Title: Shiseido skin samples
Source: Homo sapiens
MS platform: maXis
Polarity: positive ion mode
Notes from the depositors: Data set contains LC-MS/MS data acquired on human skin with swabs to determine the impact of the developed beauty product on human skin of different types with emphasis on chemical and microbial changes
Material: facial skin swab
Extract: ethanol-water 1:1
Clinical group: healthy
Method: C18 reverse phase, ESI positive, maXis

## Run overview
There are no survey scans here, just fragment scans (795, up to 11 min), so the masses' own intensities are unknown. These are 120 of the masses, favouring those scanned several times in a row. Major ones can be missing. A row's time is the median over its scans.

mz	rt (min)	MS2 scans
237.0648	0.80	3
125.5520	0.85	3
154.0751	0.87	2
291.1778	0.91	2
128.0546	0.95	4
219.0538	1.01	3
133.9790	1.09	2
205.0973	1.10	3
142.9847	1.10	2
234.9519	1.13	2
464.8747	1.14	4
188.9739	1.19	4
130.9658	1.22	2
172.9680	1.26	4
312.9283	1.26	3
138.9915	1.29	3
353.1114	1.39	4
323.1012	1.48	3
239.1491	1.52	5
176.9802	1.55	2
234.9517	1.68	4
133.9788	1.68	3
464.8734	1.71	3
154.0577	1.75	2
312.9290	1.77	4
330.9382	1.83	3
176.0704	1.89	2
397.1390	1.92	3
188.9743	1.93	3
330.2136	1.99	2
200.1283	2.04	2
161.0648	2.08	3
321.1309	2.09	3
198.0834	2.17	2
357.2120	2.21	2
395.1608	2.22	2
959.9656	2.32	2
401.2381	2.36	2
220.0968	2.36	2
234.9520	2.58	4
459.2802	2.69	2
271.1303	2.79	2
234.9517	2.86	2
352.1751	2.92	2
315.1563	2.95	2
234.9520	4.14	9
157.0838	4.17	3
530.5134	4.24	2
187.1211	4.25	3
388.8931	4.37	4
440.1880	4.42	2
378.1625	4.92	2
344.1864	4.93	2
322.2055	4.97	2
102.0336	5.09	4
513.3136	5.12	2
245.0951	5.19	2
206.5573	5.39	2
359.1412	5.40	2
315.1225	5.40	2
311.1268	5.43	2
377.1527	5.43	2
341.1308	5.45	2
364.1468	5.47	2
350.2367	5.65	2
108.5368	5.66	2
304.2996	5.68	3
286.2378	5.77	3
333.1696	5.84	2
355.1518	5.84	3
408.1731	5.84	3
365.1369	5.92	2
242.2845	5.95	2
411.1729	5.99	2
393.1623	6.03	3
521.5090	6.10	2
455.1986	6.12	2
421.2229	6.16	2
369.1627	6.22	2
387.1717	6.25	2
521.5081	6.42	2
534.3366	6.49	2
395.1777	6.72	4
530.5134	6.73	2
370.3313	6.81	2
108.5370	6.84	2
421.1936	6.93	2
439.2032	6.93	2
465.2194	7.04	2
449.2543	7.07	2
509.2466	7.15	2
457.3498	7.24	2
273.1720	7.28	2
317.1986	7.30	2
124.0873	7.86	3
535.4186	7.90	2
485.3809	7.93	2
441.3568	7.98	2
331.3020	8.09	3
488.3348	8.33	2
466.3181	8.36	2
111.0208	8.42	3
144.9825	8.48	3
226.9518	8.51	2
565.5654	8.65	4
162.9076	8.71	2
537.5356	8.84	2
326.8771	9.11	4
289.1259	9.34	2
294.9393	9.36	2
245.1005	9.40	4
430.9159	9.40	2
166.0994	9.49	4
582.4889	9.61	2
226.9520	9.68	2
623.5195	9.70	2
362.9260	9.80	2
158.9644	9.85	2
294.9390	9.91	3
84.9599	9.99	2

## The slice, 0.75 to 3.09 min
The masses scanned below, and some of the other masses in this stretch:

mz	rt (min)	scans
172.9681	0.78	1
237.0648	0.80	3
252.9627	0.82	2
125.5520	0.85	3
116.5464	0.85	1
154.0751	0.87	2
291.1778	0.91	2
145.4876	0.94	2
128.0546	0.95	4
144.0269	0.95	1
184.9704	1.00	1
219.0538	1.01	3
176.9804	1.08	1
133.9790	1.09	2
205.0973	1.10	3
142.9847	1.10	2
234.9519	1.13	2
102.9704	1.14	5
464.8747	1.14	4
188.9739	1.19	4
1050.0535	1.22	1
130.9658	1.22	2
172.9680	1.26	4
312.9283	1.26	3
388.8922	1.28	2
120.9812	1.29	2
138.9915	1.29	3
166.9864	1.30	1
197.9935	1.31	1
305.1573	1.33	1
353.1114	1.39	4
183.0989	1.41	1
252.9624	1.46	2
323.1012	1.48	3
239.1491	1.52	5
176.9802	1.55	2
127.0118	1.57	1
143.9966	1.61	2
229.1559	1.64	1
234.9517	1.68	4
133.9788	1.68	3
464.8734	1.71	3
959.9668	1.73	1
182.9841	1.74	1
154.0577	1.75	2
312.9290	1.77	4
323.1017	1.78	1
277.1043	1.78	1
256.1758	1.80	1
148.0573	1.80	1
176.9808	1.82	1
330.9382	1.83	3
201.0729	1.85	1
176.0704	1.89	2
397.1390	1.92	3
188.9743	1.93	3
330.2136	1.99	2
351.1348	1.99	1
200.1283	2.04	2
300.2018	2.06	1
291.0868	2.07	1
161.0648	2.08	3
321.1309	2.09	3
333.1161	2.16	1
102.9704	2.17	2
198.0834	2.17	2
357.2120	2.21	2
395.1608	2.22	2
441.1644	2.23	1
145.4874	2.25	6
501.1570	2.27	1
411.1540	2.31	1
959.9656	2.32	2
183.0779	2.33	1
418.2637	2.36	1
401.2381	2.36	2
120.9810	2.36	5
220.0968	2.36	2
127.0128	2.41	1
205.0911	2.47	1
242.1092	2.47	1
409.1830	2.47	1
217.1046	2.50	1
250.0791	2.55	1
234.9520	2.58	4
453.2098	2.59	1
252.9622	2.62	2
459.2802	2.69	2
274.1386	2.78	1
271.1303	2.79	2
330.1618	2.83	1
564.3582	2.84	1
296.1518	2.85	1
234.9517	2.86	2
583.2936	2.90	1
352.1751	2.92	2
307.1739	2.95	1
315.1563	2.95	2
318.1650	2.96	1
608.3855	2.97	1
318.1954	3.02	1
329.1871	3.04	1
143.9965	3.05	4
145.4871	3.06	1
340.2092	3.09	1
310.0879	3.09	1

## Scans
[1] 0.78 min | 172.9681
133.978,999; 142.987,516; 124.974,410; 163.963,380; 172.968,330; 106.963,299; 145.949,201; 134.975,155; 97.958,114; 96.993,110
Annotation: Likely inorganic or metal-containing ion. Estimated probability 0.80.

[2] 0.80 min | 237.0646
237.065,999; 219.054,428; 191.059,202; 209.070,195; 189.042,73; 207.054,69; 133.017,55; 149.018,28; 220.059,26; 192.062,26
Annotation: Neutral losses: H2O to 219.054, CO to 209.070, CH2O to 207.054, CH2O2 to 191.059. C14H9N2O2+; most likely C14H8N2O2 as [M+H]+. No structure assigned. This scan alone may not settle the call. Estimated probability 0.80.
Structure candidates for C14H8N2O2 [M+H]+, most likely first: O=c1[nH]c2cc3c4c(cccc4c2[nH]c1=O)C=C3 (0.20) | O=c1ccc2nc(O)cc3c4ccccc4n1c23 (0.08) | O=c1cccc(C#CC#Cc2cccc(=O)[nH]2)[nH]1 (0.06) | something else (0.66)

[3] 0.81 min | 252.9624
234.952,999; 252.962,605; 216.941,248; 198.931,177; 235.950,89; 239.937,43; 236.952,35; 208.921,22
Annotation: Likely inorganic or metal-containing ion. Estimated probability 0.80.

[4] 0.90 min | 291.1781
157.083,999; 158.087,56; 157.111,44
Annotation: Tentative composition C12H28NaO6+. Estimated probability 0.89.

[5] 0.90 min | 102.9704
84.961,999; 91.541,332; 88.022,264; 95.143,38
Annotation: Likely inorganic or metal-containing ion. This scan alone may not settle the call. Estimated probability 0.78.

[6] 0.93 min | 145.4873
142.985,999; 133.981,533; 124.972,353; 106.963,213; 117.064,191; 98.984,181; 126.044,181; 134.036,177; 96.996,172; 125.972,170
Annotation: Likely inorganic or metal-containing ion. This scan alone may not settle the call. Estimated probability 0.77.

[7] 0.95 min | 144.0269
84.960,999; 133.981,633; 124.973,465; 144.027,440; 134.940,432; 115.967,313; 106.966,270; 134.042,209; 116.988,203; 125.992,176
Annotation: Likely inorganic or metal-containing ion. Estimated probability 0.80.

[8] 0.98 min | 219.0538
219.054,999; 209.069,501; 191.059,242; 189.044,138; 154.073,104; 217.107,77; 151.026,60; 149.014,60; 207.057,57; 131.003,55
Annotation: Likely metal adduct ion. Estimated probability 0.59.

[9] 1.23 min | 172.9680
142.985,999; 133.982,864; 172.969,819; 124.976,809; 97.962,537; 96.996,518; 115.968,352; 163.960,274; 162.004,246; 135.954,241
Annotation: Likely inorganic or metal-containing ion. This scan alone may not settle the call. Estimated probability 0.78.

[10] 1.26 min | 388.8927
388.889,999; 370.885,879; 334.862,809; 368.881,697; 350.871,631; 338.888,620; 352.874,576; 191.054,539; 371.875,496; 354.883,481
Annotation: Neutral losses: H2O to 370.885, 2 H2O to 352.874, 3 H2O to 334.862.

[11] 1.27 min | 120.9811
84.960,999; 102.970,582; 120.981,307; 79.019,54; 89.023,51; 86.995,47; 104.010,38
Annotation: Neutral losses: H2O to 102.970, 2 H2O to 84.960.

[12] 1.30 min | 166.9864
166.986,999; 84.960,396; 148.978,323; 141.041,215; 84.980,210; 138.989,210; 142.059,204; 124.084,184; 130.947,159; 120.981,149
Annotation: Likely inorganic or metal-containing ion. This scan alone may not settle the call. Estimated probability 0.70.

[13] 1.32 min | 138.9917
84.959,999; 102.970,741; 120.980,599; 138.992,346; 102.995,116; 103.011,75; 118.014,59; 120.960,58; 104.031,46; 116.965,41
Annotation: Likely calcium adduct ion: CaCH7O5+. Estimated probability 0.79.

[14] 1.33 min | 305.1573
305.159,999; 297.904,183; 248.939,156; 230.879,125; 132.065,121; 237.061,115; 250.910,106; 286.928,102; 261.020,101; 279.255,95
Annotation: Tentative composition C12H26NaO7+. Another ion of the same compound would help confirm this. Some main peaks are unassigned, so the spectrum may be mixed.

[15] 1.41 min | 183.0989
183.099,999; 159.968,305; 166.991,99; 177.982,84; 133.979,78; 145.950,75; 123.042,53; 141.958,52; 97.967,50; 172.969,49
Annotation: Likely inorganic or metal-containing ion. This scan alone may not settle the call. Estimated probability 0.78.

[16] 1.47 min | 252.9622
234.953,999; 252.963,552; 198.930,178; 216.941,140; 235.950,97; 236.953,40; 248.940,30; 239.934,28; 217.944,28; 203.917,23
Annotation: Likely inorganic or metal-containing ion. Estimated probability 0.80.

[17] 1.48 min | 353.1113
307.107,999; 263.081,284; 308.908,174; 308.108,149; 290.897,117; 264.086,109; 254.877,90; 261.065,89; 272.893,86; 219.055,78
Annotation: Neutral losses: CH2O2 to 307.107. Tentative composition C19H17N2O5+. This scan alone may not settle the call. Estimated probability 0.71.

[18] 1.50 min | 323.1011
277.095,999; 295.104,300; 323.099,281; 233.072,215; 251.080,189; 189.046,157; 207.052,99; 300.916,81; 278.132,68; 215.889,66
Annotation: Neutral losses: CO to 295.104, CH2O2 to 277.095. Tentative composition C18H15N2O4+. This scan alone may not settle the call. Estimated probability 0.72.

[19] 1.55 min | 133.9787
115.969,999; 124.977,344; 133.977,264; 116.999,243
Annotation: Likely inorganic or metal-containing ion. Estimated probability 0.80.

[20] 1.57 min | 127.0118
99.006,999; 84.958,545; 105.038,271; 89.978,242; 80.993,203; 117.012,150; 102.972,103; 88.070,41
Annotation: Likely inorganic or metal-containing ion. This scan alone may not settle the call. Estimated probability 0.69.

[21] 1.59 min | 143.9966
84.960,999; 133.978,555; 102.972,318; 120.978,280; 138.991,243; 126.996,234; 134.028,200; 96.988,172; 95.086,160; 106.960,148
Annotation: Likely inorganic or metal-containing ion. This scan alone may not settle the call. Estimated probability 0.78.

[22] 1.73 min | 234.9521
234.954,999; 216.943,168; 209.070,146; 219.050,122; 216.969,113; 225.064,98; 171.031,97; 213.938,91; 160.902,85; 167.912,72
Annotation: Likely inorganic or metal-containing ion. This scan alone may not settle the call. Estimated probability 0.77.

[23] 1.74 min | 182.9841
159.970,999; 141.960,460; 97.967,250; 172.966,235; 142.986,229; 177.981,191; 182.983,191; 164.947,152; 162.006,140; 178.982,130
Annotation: Likely inorganic or metal-containing ion. This scan alone may not settle the call. Estimated probability 0.77.

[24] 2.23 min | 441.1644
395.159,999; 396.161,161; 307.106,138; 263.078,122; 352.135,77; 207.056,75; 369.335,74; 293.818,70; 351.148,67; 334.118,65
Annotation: Neutral losses: CH2O2 to 395.159. Tentative formulas, best first: C23H25N2O7+ 0.32.

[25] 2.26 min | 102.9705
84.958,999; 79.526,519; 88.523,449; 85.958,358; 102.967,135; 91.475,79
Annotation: Likely inorganic or metal-containing ion. Estimated probability 0.80.

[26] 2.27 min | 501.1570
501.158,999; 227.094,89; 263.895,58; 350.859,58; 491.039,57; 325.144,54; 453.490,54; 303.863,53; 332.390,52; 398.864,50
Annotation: Composition C20H30NaO13+; not identified further. Another ion of the same compound would help confirm this.

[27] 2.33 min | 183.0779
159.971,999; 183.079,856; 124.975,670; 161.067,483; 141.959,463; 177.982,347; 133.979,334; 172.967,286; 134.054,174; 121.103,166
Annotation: Likely inorganic or metal-containing ion. This scan alone may not settle the call. Estimated probability 0.77.

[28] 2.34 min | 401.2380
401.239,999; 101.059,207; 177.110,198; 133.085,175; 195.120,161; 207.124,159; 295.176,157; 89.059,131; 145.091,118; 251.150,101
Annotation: Tentative composition C17H37O10+.

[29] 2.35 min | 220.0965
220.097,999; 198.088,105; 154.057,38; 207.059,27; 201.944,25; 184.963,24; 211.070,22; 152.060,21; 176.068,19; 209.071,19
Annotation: Tentative composition C12H14NO3+. This scan alone may not settle the call.

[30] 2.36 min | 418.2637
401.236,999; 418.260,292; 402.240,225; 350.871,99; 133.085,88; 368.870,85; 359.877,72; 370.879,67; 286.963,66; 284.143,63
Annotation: Neutral losses: NH3 to 401.236. C17H40NO10+; most likely C17H36O10 as [M+NH4]+. No structure assigned. This scan alone may not settle the call. Estimated probability 0.77.

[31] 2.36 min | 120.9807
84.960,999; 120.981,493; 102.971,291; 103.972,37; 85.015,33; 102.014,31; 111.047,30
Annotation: Likely inorganic or metal-containing ion. This scan alone may not settle the call. Estimated probability 0.76.

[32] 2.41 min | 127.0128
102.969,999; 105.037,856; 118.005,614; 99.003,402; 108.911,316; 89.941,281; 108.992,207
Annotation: Likely inorganic or metal-containing ion. This scan alone may not settle the call. Estimated probability 0.55.

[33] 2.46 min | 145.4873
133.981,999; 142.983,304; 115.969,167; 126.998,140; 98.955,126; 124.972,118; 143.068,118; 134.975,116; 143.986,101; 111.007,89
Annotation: Likely inorganic or metal-containing ion. Estimated probability 0.80.

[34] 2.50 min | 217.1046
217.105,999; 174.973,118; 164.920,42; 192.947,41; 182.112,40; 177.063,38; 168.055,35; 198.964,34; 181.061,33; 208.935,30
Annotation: Unassigned.

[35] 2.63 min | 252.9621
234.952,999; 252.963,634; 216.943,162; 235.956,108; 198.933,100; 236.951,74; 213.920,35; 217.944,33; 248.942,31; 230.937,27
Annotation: Likely inorganic or metal-containing ion. Estimated probability 0.80.

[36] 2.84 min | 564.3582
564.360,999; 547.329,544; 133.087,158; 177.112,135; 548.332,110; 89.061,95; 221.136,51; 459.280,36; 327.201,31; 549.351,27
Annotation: Neutral losses: NH3 to 547.329. [M+NH4]+ of C24H50O13, probably dodecaethylene glycol, OCCOCCOCCOCCOCCOCCOCCOCCOCCOCCOCCOCCO. Estimated probability 0.81.
Structure candidates for C24H50O13 [M+NH4]+, most likely first: dodecaethylene glycol, OCCOCCOCCOCCOCCOCCOCCOCCOCCOCCOCCOCCO (0.81) | something else (0.19)

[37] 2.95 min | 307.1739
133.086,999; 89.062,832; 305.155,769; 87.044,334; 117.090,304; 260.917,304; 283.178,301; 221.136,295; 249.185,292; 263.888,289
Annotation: Unknown.

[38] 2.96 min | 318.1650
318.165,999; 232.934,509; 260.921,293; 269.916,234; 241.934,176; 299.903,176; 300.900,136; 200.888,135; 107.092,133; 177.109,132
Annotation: Tentative composition C16H25NNaO4+. Another ion of the same compound would help confirm this. Some main peaks are unassigned, so the spectrum may be mixed.

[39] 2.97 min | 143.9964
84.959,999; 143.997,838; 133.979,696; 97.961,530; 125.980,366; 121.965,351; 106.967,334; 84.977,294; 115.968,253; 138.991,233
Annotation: Likely inorganic or metal-containing ion. This scan alone may not settle the call. Estimated probability 0.76.

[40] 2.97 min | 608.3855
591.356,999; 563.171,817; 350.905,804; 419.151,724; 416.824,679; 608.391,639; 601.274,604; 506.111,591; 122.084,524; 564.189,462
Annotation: Neutral losses: NH3 to 591.356. Tentative composition C26H58NO14+. This scan alone may not settle the call. Some main peaks are unassigned, so the spectrum may be mixed.

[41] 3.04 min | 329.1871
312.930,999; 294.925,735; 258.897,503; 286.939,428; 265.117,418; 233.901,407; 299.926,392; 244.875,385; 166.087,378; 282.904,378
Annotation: Tentative composition C19H25N2O3+. This scan alone may not settle the call. Some main peaks are unassigned, so the spectrum may be mixed.

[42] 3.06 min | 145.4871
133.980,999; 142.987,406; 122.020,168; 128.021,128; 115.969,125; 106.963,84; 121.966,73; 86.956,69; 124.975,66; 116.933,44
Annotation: Likely inorganic or metal-containing ion. Estimated probability 0.80.

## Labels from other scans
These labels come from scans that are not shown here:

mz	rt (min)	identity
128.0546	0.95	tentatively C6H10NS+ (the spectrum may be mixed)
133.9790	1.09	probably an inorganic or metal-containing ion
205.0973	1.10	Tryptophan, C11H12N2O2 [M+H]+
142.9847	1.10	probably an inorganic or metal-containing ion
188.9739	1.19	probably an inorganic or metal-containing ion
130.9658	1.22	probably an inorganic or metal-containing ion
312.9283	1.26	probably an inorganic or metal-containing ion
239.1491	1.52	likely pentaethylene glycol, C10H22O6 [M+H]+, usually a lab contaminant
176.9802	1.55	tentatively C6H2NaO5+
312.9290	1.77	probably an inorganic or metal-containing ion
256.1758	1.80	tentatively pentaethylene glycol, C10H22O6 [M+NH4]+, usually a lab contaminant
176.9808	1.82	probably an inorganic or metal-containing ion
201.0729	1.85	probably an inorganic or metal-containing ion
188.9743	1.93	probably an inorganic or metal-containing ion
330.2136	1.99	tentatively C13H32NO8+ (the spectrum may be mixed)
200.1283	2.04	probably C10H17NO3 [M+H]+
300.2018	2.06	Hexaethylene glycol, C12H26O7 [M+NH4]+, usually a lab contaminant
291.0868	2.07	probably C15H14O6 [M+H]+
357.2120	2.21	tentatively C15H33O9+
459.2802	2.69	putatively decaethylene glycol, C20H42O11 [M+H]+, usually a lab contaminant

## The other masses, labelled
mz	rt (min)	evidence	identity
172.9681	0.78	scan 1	probably an inorganic or metal-containing ion
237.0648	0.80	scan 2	probably C14H8N2O2 [M+H]+
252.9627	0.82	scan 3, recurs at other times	probably an inorganic or metal-containing ion (perhaps background, or a peak's tail)
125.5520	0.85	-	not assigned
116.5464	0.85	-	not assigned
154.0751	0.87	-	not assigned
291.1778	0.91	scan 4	tentatively C12H28NaO6+
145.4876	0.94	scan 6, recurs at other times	probably an inorganic or metal-containing ion (perhaps background, or a peak's tail)
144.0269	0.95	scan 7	probably an inorganic or metal-containing ion
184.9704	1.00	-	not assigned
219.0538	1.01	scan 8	probably a metal adduct ion
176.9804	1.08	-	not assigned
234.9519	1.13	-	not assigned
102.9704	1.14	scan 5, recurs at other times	probably an inorganic or metal-containing ion (perhaps background, or a peak's tail)
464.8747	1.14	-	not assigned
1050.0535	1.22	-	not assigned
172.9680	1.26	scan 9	probably an inorganic or metal-containing ion
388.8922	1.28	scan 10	not assigned
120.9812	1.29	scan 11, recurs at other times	not assigned (perhaps background, or a peak's tail)
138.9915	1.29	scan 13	probably a calcium adduct ion
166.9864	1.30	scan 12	probably an inorganic or metal-containing ion
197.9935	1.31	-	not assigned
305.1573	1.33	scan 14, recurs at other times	tentatively C12H26NaO7+ (the spectrum may be mixed) (perhaps background, or a peak's tail)
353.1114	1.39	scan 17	tentatively C19H17N2O5+
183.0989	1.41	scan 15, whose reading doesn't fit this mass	not assigned
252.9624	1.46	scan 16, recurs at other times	probably an inorganic or metal-containing ion (perhaps background, or a peak's tail)
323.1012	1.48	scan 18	tentatively C18H15N2O4+
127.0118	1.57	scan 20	probably an inorganic or metal-containing ion
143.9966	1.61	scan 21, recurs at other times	probably an inorganic or metal-containing ion (perhaps background, or a peak's tail)
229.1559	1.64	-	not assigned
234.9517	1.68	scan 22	probably an inorganic or metal-containing ion
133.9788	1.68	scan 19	probably an inorganic or metal-containing ion
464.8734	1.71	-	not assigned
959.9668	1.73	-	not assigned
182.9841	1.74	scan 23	probably an inorganic or metal-containing ion
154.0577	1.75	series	likely an ethoxylated polymer, one of a series with steps of C2H4O
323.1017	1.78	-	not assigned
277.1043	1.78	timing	probably [M+K]+ of the molecule that gives 256.1758 (tentatively pentaethylene glycol), usually a lab contaminant
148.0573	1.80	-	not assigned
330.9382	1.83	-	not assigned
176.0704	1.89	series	likely an ethoxylated polymer, one of a series with steps of C2H4O
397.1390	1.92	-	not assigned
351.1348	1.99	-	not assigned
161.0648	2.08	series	likely an ethoxylated polymer, one of a series with steps of C2H4O
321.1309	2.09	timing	probably [M+K]+ of the molecule that gives 300.2018 (Hexaethylene glycol), usually a lab contaminant
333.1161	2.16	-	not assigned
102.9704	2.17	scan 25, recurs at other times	probably an inorganic or metal-containing ion (perhaps background, or a peak's tail)
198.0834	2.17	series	likely an ethoxylated polymer, one of a series with steps of C2H4O
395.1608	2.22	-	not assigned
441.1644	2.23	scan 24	not assigned
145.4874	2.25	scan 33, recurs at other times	probably an inorganic or metal-containing ion (perhaps background, or a peak's tail)
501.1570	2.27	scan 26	probably C20H30NaO13+
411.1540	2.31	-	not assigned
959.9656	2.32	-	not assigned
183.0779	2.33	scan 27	probably an inorganic or metal-containing ion, in a PEG-type series, so probably a contaminant
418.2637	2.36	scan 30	probably C17H36O10 [M+NH4]+
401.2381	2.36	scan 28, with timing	probably [M+H]+ of the molecule that gives 418.2637 (C17H36O10)
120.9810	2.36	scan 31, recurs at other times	probably an inorganic or metal-containing ion (perhaps background, or a peak's tail)
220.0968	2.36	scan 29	tentatively C12H14NO3+, in a PEG-type series, so probably a contaminant
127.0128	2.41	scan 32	probably an inorganic or metal-containing ion
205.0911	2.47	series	likely an ethoxylated polymer, one of a series with steps of C2H4O
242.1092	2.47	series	likely an ethoxylated polymer, one of a series with steps of C2H4O
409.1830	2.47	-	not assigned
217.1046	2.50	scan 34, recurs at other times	not assigned (perhaps background, or a peak's tail)
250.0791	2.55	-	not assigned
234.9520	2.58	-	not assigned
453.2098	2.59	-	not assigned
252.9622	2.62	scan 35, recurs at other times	probably an inorganic or metal-containing ion (perhaps background, or a peak's tail)
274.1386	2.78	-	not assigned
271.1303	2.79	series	likely an ethoxylated polymer, one of a series with steps of C2H4O
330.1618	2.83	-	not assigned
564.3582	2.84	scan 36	likely dodecaethylene glycol, C24H50O13 [M+NH4]+, usually a lab contaminant
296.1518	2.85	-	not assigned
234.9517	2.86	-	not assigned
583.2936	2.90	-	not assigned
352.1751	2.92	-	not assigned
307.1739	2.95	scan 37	not assigned
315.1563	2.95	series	likely an ethoxylated polymer, one of a series with steps of C2H4O
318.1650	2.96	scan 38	tentatively C16H25NNaO4+ (the spectrum may be mixed)
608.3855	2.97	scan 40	tentatively C26H58NO14+ (the spectrum may be mixed)
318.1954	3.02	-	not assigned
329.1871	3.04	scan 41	tentatively C19H25N2O3+ (the spectrum may be mixed)
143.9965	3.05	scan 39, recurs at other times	probably an inorganic or metal-containing ion (perhaps background, or a peak's tail)
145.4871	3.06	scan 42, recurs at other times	probably an inorganic or metal-containing ion (perhaps background, or a peak's tail)
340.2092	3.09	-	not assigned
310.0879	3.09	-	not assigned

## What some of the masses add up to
- At 1.80 min, 2 masses probably come from one molecule, tentatively pentaethylene glycol (C10H22O6), usually a lab contaminant: 256.1758 [M+NH4]+ and 277.1043 [M+K]+.
- At 2.06 min, 2 masses probably come from one molecule, Hexaethylene glycol (C12H26O7), usually a lab contaminant: 300.2018 [M+NH4]+ and 321.1309 [M+K]+.
- At 2.36 min, 2 masses probably come from one molecule, C17H36O10: 418.2637 [M+NH4]+ and 401.2381 [M+H]+.